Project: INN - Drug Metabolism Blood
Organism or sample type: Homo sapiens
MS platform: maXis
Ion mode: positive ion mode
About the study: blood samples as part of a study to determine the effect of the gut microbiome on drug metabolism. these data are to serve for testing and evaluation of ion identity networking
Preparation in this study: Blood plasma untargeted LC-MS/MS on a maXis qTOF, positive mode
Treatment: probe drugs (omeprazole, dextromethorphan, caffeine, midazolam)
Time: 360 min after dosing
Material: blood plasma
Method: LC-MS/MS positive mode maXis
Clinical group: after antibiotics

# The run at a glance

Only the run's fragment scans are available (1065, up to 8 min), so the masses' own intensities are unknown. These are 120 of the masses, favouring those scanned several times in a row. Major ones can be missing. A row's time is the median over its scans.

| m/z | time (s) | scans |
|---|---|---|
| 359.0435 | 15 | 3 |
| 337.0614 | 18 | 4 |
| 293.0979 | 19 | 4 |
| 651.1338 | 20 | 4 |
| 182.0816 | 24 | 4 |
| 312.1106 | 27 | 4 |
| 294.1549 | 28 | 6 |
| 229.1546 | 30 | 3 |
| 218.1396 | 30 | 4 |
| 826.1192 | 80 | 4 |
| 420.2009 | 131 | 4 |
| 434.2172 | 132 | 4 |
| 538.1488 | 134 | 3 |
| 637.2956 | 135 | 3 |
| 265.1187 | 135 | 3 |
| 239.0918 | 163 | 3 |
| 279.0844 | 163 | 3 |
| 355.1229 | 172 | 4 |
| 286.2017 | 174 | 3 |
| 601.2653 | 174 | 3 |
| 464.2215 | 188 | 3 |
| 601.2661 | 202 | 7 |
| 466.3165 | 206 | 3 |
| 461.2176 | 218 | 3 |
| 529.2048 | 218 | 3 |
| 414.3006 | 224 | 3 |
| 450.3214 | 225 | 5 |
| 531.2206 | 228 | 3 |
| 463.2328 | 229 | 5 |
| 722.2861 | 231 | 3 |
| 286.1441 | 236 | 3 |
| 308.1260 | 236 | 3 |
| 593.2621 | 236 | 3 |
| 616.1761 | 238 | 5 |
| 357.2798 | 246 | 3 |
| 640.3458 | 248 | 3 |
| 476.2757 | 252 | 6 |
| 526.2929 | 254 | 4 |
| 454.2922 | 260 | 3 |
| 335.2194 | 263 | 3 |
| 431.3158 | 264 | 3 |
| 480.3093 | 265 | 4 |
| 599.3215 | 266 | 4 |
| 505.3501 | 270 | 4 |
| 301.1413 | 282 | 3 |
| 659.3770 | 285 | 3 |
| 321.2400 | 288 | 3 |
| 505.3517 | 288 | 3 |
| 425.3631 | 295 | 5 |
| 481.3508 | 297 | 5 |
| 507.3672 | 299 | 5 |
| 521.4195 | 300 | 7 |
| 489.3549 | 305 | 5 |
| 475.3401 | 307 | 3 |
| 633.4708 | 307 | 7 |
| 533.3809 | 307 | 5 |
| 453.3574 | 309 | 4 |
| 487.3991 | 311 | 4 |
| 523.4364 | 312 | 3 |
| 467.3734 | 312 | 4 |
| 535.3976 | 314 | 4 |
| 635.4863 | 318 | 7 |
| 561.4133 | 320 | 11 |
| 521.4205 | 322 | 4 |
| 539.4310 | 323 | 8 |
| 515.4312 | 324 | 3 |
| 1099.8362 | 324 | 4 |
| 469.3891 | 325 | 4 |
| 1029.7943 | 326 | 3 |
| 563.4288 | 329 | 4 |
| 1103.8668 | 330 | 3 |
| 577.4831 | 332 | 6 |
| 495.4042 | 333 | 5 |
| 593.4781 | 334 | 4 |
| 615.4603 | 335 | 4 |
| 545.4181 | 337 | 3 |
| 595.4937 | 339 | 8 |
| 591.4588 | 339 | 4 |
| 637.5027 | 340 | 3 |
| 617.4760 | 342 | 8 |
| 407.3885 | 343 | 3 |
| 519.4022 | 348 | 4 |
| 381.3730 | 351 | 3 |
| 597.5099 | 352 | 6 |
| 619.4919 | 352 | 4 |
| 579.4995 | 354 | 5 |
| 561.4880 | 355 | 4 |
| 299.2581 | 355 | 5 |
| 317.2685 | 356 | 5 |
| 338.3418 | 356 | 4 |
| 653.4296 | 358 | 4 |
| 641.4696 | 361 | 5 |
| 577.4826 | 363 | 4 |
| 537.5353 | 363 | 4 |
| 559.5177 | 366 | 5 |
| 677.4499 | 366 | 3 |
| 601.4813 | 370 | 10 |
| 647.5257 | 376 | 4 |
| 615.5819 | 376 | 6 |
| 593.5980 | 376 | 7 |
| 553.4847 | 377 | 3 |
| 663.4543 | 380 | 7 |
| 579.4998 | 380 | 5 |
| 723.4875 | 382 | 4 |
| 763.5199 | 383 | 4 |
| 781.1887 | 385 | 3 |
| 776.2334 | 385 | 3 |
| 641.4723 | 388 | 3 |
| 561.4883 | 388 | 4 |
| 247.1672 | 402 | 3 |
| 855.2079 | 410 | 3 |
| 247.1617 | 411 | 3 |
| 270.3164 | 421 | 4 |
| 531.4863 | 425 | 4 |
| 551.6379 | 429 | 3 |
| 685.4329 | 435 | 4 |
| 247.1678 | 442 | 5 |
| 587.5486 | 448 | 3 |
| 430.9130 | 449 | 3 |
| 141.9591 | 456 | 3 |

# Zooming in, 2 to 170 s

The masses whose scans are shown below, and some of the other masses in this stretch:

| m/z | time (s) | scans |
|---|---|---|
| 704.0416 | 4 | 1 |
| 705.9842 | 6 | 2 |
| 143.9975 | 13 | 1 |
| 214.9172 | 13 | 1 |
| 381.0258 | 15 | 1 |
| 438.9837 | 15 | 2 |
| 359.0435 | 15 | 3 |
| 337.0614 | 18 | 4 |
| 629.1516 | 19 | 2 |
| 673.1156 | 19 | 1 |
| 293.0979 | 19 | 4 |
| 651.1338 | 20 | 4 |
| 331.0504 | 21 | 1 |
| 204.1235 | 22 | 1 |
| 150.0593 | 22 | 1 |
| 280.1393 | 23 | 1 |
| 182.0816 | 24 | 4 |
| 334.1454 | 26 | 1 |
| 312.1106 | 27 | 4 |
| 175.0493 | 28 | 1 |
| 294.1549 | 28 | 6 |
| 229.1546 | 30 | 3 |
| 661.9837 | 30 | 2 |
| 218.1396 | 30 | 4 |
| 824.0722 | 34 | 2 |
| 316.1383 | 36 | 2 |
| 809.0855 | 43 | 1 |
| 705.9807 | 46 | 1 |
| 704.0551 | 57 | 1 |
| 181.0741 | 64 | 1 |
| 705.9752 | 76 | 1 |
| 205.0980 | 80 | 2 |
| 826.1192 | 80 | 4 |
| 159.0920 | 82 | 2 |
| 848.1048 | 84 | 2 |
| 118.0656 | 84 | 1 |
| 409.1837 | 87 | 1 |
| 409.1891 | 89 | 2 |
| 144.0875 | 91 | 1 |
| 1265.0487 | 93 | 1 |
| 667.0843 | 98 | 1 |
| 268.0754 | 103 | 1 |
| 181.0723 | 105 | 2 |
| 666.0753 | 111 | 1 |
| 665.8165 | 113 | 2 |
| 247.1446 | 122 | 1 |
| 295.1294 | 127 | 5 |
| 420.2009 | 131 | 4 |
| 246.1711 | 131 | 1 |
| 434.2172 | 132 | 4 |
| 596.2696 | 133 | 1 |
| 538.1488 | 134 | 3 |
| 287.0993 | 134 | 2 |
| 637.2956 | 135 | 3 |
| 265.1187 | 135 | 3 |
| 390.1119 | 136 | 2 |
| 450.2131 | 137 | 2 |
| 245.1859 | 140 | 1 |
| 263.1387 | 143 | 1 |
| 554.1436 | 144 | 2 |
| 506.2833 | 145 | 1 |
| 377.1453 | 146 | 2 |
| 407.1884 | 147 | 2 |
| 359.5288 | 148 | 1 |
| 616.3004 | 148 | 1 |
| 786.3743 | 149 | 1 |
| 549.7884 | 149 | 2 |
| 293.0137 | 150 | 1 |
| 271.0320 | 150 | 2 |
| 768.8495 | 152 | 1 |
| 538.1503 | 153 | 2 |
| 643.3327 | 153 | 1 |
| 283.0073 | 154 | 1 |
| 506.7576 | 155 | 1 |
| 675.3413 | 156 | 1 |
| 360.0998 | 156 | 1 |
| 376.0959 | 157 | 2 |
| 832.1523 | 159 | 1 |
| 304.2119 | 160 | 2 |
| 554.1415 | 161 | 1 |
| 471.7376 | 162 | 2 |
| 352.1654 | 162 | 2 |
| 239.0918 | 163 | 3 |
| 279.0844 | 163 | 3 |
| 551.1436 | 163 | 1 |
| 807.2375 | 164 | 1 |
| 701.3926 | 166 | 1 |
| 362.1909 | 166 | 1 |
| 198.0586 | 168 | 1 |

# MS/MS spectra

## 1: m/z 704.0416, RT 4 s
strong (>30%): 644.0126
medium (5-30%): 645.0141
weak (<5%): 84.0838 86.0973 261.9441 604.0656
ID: Level 4: C19H21ClF3N3O20 | [M+H]+.

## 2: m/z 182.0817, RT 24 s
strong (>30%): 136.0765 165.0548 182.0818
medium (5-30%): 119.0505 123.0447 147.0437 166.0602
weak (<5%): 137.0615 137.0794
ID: Neutral formula C9H11NO3 ([M+H]+); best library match Tyrosine, SMILES NC(Cc1ccc(O)cc1)C(=O)O. No standard was run, so an isomer is possible. Compound class: Carboxylic acids and derivatives.
Fragment ions: 182.0818 C9H12NO3+ (precursor) | 165.0548 C9H9O3+ (NH3 lost) | 147.0437 C9H7O2+ (H2O + NH3 lost) | 136.0765 C8H10NO+ (CH2O2 lost) | 123.0447 C7H7O2+ (C2H5NO lost) | 119.0505 C8H7O+ (CH5NO2 lost)

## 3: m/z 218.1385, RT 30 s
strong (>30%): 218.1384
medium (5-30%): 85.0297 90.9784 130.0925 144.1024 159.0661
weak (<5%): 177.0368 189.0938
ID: The ion is C10H20NO4+. Confidence 1.00.
Fragment ions: 218.1384 C10H20NO4+ (precursor) | 159.0661 C7H11O4+ (C3H9N lost) | 144.1024 C7H14NO2+ (C3H6O2 lost) | 85.0297 C4H5O2+ (C6H15NO2 lost)

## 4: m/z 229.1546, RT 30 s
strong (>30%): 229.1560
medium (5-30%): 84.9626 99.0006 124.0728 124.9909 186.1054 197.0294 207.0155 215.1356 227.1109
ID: Ion formula probably C11H21N2O3+. This spectrum alone may not be enough to confirm it.

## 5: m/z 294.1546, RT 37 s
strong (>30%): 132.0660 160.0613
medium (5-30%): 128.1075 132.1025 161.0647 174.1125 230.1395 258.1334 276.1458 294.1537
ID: Ion C12H24NO7+, likely [M+H]+ of C12H23NO7; structure open. Confidence 0.75. Likely class: Carboxylic acids and derivatives.
Fragment ions: 294.1537 C12H24NO7+ (precursor) | 276.1458 C12H22NO6+ (H2O lost) | 258.1334 C12H20NO5+ (2 H2O lost) | 230.1395 C11H20NO4+ (CH2O2 + H2O lost) | 174.1125 C8H16NO3+ (C4H8O4 lost) | 160.0613 C6H10NO4+ (C6H14O3 lost) | 132.1025 C6H14NO2+ (C6H10O5 lost) | 132.0660 C5H10NO3+ (C7H14O4 lost) | 128.1075 C7H14NO+ (C5H10O6 lost)

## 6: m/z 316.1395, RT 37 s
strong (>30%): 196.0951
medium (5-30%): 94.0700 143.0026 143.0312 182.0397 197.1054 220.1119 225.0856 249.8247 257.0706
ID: Ion formula probably C12H23NNaO7+. A better scan would help confirm this. Confidence 0.77.
Fragment ions: 143.0312 C4H8NaO4+ (C8H15NO3 lost)

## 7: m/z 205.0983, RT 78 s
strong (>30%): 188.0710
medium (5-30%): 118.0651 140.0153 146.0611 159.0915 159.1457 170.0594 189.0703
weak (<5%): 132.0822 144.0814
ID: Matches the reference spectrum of Tryptophan. Formula C11H12N2O2, ion [M+H]+, structure NC(Cc1c[nH]c2ccccc12)C(=O)O. Could also be O=C(O)CNCc1c[nH]c2ccccc12. Compound class: Indoles and derivatives.
Fragment ions: 188.0710 C11H10NO2+ (NH3 lost) | 170.0594 C11H8NO+ (H2O + NH3 lost) | 159.0915 C10H11N2+ (CH2O2 lost) | 146.0611 C9H8NO+ (C2H5NO lost) | 144.0814 C10H10N+ (CH3NO2 lost) | 132.0822 C9H10N+ (C2H3NO2 lost) | 118.0651 C8H8N+ (C3H5NO2 lost)

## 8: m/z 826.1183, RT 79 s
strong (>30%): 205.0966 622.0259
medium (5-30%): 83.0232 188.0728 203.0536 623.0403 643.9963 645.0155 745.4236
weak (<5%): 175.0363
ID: Precursor loses C8H13NO5 to 623.0403. Low-mass fragments fit 83.0232 C3H3N2O+.

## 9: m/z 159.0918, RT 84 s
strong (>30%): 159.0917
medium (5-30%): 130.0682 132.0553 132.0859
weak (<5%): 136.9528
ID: Ion formula probably C10H11N2+.

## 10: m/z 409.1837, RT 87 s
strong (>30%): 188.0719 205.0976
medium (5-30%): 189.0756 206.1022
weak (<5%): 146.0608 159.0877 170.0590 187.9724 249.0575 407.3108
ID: The ion is C22H25N4O4+. Confidence 0.99. Likely class: Indoles and derivatives.
Fragment ions: 205.0976 C11H13N2O2+ | 188.0719 C11H10NO2+ | 170.0590 C11H8NO+ | 146.0608 C9H8NO+

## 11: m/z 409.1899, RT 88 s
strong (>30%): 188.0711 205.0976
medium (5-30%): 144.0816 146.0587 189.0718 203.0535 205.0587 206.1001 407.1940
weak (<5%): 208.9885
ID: The ion is C22H25N4O4+. Confidence 0.99. Likely class: Indoles and derivatives.
Fragment ions: 205.0976 C11H13N2O2+ | 205.0587 C10H9N2O3+ | 188.0711 C11H10NO2+ | 144.0816 C10H10N+

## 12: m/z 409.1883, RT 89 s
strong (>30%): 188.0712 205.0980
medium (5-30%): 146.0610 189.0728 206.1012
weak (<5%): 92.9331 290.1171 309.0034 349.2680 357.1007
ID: The ion is C22H25N4O4+. Confidence 0.99. Likely class: Indoles and derivatives.
Fragment ions: 290.1171 C19H16NO2+ (C3H9N3O2 lost) | 205.0980 C11H13N2O2+ | 188.0712 C11H10NO2+ | 146.0610 C9H8NO+

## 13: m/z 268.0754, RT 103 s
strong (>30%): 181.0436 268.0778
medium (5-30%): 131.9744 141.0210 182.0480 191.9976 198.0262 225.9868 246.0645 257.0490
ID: Candidate ion formulas, none certain: C11H14N3O3S+ 0.49.

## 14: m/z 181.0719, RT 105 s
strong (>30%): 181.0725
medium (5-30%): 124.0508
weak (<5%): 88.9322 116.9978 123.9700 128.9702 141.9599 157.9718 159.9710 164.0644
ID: The ion is C7H9N4O2+. A better scan would help confirm this.

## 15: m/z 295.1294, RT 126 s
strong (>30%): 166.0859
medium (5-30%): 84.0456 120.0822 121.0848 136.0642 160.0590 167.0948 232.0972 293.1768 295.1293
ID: [M+H]+ of C14H18N2O5. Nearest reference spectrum Glutamylphenylalanine, NC(CCC(=O)NC(Cc1ccccc1)C(=O)O)C(=O)O; the fit is partial, so an isomer is as likely. (Organic acids and derivatives / Carboxylic acids and derivatives).
Fragment ions: 295.1293 C14H19N2O5+ (precursor) | 232.0972 C13H14NO3+ (CH5NO2 lost) | 166.0859 C9H12NO2+ (C5H7NO3 lost) | 120.0822 C8H10N+ (C6H9NO5 lost) | 84.0456 C4H6NO+

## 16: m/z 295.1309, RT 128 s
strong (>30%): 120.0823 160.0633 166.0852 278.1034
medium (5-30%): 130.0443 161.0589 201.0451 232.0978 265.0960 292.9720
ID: [M+H]+ of C14H18N2O5; best candidate, uncertain: Glutamylphenylalanine, NC(CCC(=O)NC(Cc1ccccc1)C(=O)O)C(=O)O. Confidence 0.67. Likely class: Carboxylic acids and derivatives.
Ranked candidates for C14H18N2O5 [M+H]+: 67% Glutamylphenylalanine, NC(CCC(=O)NC(Cc1ccccc1)C(=O)O)C(=O)O | 33% other
Fragment ions: 278.1034 C14H16NO5+ (NH3 lost) | 232.0978 C13H14NO3+ (CH5NO2 lost) | 166.0852 C9H12NO2+ (C5H7NO3 lost) | 161.0589 C10H9O2+ (C4H10N2O3 lost) | 120.0823 C8H10N+ (C6H9NO5 lost)

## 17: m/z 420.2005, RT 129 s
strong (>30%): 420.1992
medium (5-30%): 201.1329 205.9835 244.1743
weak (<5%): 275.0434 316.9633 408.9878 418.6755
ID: Ion formula probably C22H30NO7+.

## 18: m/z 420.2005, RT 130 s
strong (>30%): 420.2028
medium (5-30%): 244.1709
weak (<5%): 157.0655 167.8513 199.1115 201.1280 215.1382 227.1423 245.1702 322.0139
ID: [M+H]+ of C22H29NO7; a weak lead is O=C(O)C1OC(Oc2ccc3c(c2)C24CCCCC2C(C3)NCC4)C(O)C(O)C1O or something close to it. A better scan would help confirm this. Confidence 0.59.
Fragment ions: 420.2028 C22H30NO7+ (precursor) | 244.1709 C16H22NO+ (C6H8O6 lost) | 227.1423 C16H19O+ (C6H11NO6 lost) | 201.1280 C14H17O+ | 199.1115 C14H15O+ | 157.0655 C11H9O+

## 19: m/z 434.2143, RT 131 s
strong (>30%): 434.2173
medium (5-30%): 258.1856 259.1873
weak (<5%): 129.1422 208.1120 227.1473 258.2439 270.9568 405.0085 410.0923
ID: Ion C23H32NO7+, likely [M+H]+ of C23H31NO7; structure open. Confidence 0.71.
Ranked candidates for C23H31NO7 [M+H]+: 49% dextrorphan O-glucuronide, CN1CCC23CCCCC2C1Cc1ccc(OC2OC(C(=O)O)C(O)C(O)C2O)cc13 | 51% other
Fragment ions: 434.2173 C23H32NO7+ (precursor) | 258.1856 C17H24NO+ (C6H8O6 lost) | 208.1120 C15H14N+

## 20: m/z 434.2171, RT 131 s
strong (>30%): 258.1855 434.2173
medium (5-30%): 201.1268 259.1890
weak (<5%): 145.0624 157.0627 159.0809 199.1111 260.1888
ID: [M+H]+ of C23H31NO7; a weak lead is dextrorphan O-glucuronide, CN1CCC23CCCCC2C1Cc1ccc(OC2OC(C(=O)O)C(O)C(O)C2O)cc13 or something close to it. Confidence 0.67. Likely class: Morphinans.
Fragment ions: 434.2173 C23H32NO7+ (precursor) | 258.1855 C17H24NO+ (C6H8O6 lost) | 201.1268 C14H17O+ | 199.1111 C14H15O+

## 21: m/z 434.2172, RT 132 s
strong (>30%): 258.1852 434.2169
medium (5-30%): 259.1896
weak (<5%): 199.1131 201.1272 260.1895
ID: [M+H]+ of C23H31NO7; a weak lead is dextrorphan O-glucuronide, CN1CCC23CCCCC2C1Cc1ccc(OC2OC(C(=O)O)C(O)C(O)C2O)cc13 or something close to it. Confidence 0.68. Likely class: Morphinans.
Fragment ions: 434.2169 C23H32NO7+ (precursor) | 258.1852 C17H24NO+ (C6H8O6 lost) | 201.1272 C14H17O+ | 199.1131 C14H15O+

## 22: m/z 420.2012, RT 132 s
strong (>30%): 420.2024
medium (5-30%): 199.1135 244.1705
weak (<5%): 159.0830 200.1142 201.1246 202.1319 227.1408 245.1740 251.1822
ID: [M+H]+ of C22H29NO7; a weak lead is O=C(O)C1OC(Oc2ccc3c(c2)C24CCCCC2C(C3)NCC4)C(O)C(O)C1O or something close to it. Confidence 0.65. Likely class: Morphinans.
Fragment ions: 420.2024 C22H30NO7+ (precursor) | 244.1705 C16H22NO+ (C6H8O6 lost) | 227.1408 C16H19O+ (C6H11NO6 lost) | 199.1135 C14H15O+

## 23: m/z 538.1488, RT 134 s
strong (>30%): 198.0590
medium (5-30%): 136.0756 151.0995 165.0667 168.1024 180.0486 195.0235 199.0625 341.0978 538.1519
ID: Ion formula probably C23H28N3O10S+. Confidence 0.58.
Fragment ions: 538.1519 C23H28N3O10S+ (precursor) | 168.1024 C9H14NO2+ | 165.0667 C8H9N2O2+ | 136.0756 C8H10NO+

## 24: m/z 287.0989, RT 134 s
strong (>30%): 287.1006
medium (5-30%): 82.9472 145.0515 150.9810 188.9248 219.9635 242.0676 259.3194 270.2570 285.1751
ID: Ion formula probably C13H16N2NaO4+. A better scan would help confirm this.

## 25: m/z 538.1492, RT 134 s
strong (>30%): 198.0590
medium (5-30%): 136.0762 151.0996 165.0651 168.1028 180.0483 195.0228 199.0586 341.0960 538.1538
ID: Ion formula probably C23H28N3O10S+. Confidence 0.58.
Fragment ions: 538.1538 C23H28N3O10S+ (precursor) | 168.1028 C9H14NO2+ | 165.0651 C8H9N2O2+ | 136.0762 C8H10NO+

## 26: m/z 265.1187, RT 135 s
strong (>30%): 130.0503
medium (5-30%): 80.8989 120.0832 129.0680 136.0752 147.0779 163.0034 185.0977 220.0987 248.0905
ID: [M+H]+ of Phenylacetylglutamine (C13H16N2O4); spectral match. NC(=O)CCC(NC(=O)Cc1ccccc1)C(=O)O A positional isomer or stereoisomer could give the same spectrum. (Organic acids and derivatives > Carboxylic acids and derivatives).
Fragment ions: 248.0905 C13H14NO4+ (NH3 lost) | 147.0779 C5H11N2O3+ (*NC(CCC(N)=O)C(=O)O) | 136.0752 C8H10NO+ (*NC(=O)Cc1ccccc1) | 130.0503 C5H8NO3+ (*C(CCC(N)=O)C(=O)O) | 129.0680 C10H9+ (C3H8N2O4 lost)

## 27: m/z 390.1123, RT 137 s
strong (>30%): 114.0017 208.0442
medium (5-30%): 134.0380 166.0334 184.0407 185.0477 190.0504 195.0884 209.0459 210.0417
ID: [M+H]+ of C18H19N3O5S; probably cefprozil, CC=CC1=C(C(=O)O)N2C(=O)C(NC(=O)C(N)c3ccc(O)cc3)C2SC1 or a near isomer. Confidence 0.85. Likely class: Lactams.
Fragment ions: 208.0442 C10H10NO2S+ (C8H10N2O3 lost) | 190.0504 C10H8NO3+ | 185.0477 C5H13O5S+ | 166.0334 C8H8NOS+ | 134.0380 C3H8N3OS+ | 114.0017 C4H4NOS+

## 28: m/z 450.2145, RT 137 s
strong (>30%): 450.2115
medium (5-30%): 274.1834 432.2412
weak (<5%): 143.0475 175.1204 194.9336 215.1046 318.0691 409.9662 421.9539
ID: Ion formula probably C23H32NO8+. A better scan would help confirm this.

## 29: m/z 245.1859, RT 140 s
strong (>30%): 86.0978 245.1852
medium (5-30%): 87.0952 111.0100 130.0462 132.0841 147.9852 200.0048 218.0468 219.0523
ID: Low-mass fragments fit 86.0978 C5H12N+. Commonly read as 86.0978 (leucine or isoleucine immonium), though other structures fit. Candidate ion formulas, none certain: C12H25N2O3+ 0.14.

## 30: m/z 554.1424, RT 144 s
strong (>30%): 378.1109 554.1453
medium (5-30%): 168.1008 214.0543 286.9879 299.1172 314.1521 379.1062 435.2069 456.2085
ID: Precursor loses C6H8O6 to 378.1109.

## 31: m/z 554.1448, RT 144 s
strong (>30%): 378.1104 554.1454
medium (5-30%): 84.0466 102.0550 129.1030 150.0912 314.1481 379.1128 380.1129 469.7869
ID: Precursor loses C6H8O6 to 378.1104. Low-mass fragments fit 102.0550 C4H8NO2+.

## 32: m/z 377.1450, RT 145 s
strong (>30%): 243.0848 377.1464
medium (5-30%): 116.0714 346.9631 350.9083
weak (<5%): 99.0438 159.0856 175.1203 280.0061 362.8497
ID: [M+H]+ of C17H20N4O6; probably Riboflavin, Cc1cc2nc3c(=O)[nH]c(=O)nc-3n(CC(O)C(O)C(O)CO)c2cc1C or a near isomer. Confidence 0.89. Likely class: Pteridines and derivatives.
Ranked candidates for C17H20N4O6 [M+H]+: 42% Riboflavin, Cc1cc2nc3c(=O)[nH]c(=O)nc-3n(CC(O)C(O)C(O)CO)c2cc1C | 5% Cc1ccc2c(nc3c(=O)[nH]c(=O)nc-3n2CC(O)C(O)C(O)CO)c1C | 53% other
Fragment ions: 377.1464 C17H21N4O6+ (precursor) | 116.0714 C5H10NO2+ | 99.0438 C5H7O2+

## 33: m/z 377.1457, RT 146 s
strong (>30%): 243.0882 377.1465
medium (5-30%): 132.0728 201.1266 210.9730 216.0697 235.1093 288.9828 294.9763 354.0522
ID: [M+H]+ of C17H20N4O6; best candidate, uncertain: Riboflavin, Cc1cc2nc3c(=O)[nH]c(=O)nc-3n(CC(O)C(O)C(O)CO)c2cc1C. Confidence 0.56. Likely class: Pteridines and derivatives.
Ranked candidates for C17H20N4O6 [M+H]+: 56% Riboflavin, Cc1cc2nc3c(=O)[nH]c(=O)nc-3n(CC(O)C(O)C(O)CO)c2cc1C | 6% Cc1ccc2c(nc3c(=O)[nH]c(=O)nc-3n2CC(O)C(O)C(O)CO)c1C | 38% other
Fragment ions: 377.1465 C17H21N4O6+ (precursor) | 235.1093 C12H15N2O3+ (C5H6N2O3 lost) | 201.1266 C14H17O+ (C3H4N4O5 lost)

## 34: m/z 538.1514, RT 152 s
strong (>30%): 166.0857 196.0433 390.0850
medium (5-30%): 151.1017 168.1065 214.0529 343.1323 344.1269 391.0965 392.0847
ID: [M+H]+ of C23H27N3O10S; probably COc1ccc2nc(S(=O)Cc3ncc(COC4OC(C(=O)O)C(O)C(O)C4O)c(OC)c3C)[nH]c2c1 or a near isomer. Confidence 0.79. Likely class: Benzimidazoles.
Fragment ions: 214.0529 C9H12NO3S+ | 166.0857 C9H12NO2+

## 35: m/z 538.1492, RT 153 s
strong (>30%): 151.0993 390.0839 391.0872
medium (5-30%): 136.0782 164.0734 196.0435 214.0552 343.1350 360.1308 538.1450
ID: [M+H]+ of C23H27N3O10S; a weak lead is COc1ccc2nc(S(=O)Cc3ncc(COC4OC(C(=O)O)C(O)C(O)C4O)c(OC)c3C)[nH]c2c1 or something close to it. Confidence 0.54. Likely class: Benzimidazoles.
Fragment ions: 538.1450 C23H28N3O10S+ (precursor) | 164.0734 C6H14NO2S+ | 136.0782 C5H14NOS+

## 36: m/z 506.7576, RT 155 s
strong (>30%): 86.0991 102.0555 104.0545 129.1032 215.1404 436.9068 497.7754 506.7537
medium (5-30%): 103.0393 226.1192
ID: Low-mass fragments fit 102.0555 C4H8NO2+.

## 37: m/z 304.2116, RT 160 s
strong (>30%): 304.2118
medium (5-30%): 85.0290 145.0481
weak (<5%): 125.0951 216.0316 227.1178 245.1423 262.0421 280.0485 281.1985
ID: The ion is C15H30NO5+. Confidence 0.98. Likely class: Fatty Acyls. A better scan would help confirm this.
Fragment ions: 304.2118 C15H30NO5+ (precursor) | 145.0481 C6H9O4+ (C9H21NO lost) | 125.0951 C8H13O+ (C7H17NO4 lost) | 85.0290 C4H5O2+

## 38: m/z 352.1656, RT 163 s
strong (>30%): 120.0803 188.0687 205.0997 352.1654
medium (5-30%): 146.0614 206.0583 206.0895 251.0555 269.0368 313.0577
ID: H-phe-trp-oh, NC(Cc1ccccc1)C(=O)NC(Cc1c[nH]c2ccccc12)C(=O)O or a close isomer (C20H21N3O3, [M+H]+). Confidence 0.93. Likely class: Carboxylic acids and derivatives.
Fragment ions: 352.1654 C20H22N3O3+ (precursor) | 205.0997 C16H13+ (C4H9N3O3 lost) | 188.0687 C11H10NO2+ (C9H12N2O lost) | 146.0614 C9H8NO+ | 120.0803 C8H10N+

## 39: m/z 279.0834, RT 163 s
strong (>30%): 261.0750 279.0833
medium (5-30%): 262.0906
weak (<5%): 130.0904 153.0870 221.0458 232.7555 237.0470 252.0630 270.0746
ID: Ion formula probably C12H16NaO6+. A better scan would help confirm this. Confidence 0.75.
Fragment ions: 279.0833 C12H16NaO6+ (precursor) | 261.0750 C12H14NaO5+ (H2O lost)

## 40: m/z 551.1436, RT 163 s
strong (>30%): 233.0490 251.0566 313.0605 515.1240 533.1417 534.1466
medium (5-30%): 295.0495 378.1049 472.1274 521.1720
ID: Precursor loses 2 H2O to 515.1240.

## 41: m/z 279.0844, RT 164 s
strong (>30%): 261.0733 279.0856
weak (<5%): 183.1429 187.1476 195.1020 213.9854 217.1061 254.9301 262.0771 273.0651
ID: Ion formula probably C12H16NaO6+. A better scan would help confirm this. Confidence 0.75.
Fragment ions: 279.0856 C12H16NaO6+ (precursor) | 261.0733 C12H14NaO5+ (H2O lost) | 195.1020 C11H15O3+ (CHNaO3 lost)

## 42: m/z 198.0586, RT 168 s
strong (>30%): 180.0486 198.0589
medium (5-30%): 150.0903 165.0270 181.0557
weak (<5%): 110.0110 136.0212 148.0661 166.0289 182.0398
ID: The ion is C9H12NO2S+. Confidence 1.00.
Fragment ions: 198.0589 C9H12NO2S+ (precursor) | 180.0486 C9H10NOS+ (H2O lost) | 150.0903 C9H12NO+ (OS lost) | 136.0212 C7H6NS+ (C2H6O2 lost)

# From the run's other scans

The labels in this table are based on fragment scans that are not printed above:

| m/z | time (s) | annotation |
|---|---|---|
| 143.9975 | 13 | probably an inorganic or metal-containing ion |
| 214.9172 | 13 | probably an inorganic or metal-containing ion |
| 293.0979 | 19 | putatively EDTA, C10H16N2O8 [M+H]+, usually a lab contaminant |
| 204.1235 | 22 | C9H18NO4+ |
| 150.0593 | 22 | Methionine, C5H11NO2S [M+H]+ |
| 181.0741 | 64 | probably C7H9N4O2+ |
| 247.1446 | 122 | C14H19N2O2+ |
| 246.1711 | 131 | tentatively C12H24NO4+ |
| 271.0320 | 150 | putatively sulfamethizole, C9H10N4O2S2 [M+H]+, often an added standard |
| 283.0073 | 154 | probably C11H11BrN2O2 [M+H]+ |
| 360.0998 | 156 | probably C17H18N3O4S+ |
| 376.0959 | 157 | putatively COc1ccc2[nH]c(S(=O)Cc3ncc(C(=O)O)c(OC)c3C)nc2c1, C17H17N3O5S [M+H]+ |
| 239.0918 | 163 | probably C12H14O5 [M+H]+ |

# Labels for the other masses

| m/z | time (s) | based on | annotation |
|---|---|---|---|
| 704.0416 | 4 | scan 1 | probably C19H21ClF3N3O20 [M+H]+ |
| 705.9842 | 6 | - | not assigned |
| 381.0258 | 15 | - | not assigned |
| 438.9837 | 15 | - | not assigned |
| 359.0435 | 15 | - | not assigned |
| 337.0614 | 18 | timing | probably [M+2Na-H]+ of the molecule that gives 293.0979 (putatively EDTA), usually a lab contaminant |
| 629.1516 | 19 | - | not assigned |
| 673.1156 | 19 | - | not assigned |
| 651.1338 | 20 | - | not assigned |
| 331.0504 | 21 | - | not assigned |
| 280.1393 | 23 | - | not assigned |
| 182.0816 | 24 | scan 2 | putatively Tyrosine, C9H11NO3 [M+H]+ |
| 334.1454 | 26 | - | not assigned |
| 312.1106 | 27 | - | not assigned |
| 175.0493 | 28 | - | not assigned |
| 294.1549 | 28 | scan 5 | probably C12H23NO7 [M+H]+ |
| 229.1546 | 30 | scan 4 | tentatively C11H21N2O3+ |
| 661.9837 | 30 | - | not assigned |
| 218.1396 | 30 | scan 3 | C10H20NO4+ |
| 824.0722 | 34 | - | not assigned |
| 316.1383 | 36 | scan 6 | tentatively C12H23NNaO7+ |
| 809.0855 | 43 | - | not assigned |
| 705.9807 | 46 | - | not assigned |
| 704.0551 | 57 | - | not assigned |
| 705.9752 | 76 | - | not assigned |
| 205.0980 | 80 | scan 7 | putatively Tryptophan or an isomer, C11H12N2O2 [M+H]+ |
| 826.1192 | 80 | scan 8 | not assigned |
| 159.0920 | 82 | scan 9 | tentatively C10H11N2+ |
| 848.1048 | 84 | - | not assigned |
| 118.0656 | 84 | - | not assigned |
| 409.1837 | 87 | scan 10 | C22H25N4O4+ |
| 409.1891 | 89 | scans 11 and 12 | C22H25N4O4+ |
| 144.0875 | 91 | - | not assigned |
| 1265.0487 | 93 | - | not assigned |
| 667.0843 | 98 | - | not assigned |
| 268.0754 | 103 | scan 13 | not assigned |
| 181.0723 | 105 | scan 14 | probably C7H9N4O2+ |
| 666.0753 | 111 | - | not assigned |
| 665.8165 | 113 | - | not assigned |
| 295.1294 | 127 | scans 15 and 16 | tentatively Glutamylphenylalanine or an isomer, C14H18N2O5 [M+H]+ |
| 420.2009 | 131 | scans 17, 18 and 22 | tentatively O=C(O)C1OC(Oc2ccc3c(c2)C24CCCCC2C(C3)NCC4)C(O)C(O)C1O or an isomer, C22H29NO7 [M+H]+ |
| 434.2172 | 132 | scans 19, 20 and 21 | tentatively dextrorphan O-glucuronide or an isomer, C23H31NO7 [M+H]+ |
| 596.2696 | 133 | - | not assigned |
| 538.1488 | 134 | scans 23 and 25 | tentatively C23H28N3O10S+ |
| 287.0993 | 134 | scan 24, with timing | probably [M+Na]+ of the molecule that gives 265.1187 (putatively Phenylacetylglutamine) |
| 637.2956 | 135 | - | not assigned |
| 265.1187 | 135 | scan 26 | putatively Phenylacetylglutamine, C13H16N2O4 [M+H]+ |
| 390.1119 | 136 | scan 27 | likely cefprozil or an isomer, C18H19N3O5S [M+H]+ |
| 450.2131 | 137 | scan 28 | tentatively C23H32NO8+ |
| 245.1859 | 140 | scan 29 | not assigned |
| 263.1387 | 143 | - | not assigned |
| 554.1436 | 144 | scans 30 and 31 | not assigned |
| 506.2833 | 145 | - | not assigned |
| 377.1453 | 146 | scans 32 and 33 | likely Riboflavin or an isomer, C17H20N4O6 [M+H]+ |
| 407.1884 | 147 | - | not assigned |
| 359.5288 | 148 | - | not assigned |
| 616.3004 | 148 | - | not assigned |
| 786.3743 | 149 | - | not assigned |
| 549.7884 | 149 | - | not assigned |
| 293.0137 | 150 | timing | probably [M+Na]+ of the molecule that gives 271.0320 (putatively sulfamethizole), often an added standard |
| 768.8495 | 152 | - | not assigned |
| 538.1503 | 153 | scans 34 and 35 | likely COc1ccc2nc(S(=O)Cc3ncc(COC4OC(C(=O)O)C(O)C(O)C4O)c(OC)c3C)[nH]c2c1 or an isomer, C23H27N3O10S [M+H]+ |
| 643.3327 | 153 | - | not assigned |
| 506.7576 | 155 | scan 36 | not assigned |
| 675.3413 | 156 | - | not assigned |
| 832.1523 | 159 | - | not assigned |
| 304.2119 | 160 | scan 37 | probably C15H30NO5+ |
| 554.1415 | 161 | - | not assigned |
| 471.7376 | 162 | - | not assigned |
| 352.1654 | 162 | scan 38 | H-phe-trp-oh or an isomer, C20H21N3O3 [M+H]+ |
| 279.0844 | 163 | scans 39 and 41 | tentatively C12H16NaO6+ |
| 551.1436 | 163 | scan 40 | not assigned |
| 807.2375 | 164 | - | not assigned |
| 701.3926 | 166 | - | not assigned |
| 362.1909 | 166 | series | probably an ethoxylated polymer, in a series with steps of C2H4O |
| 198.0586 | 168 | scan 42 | C9H12NO2S+ |

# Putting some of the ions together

- At 19 s, 2 masses probably come from one molecule, putatively EDTA (C10H16N2O8), usually a lab contaminant: 293.0979 [M+H]+ and 337.0614 [M+2Na-H]+.
- At 135 s, 2 masses probably come from one molecule, putatively Phenylacetylglutamine (C13H16N2O4): 265.1187 [M+H]+ and 287.0993 [M+Na]+.
- At 150 s, 2 masses probably come from one molecule, putatively sulfamethizole (C9H10N4O2S2), often an added standard: 271.0320 [M+H]+ and 293.0137 [M+Na]+.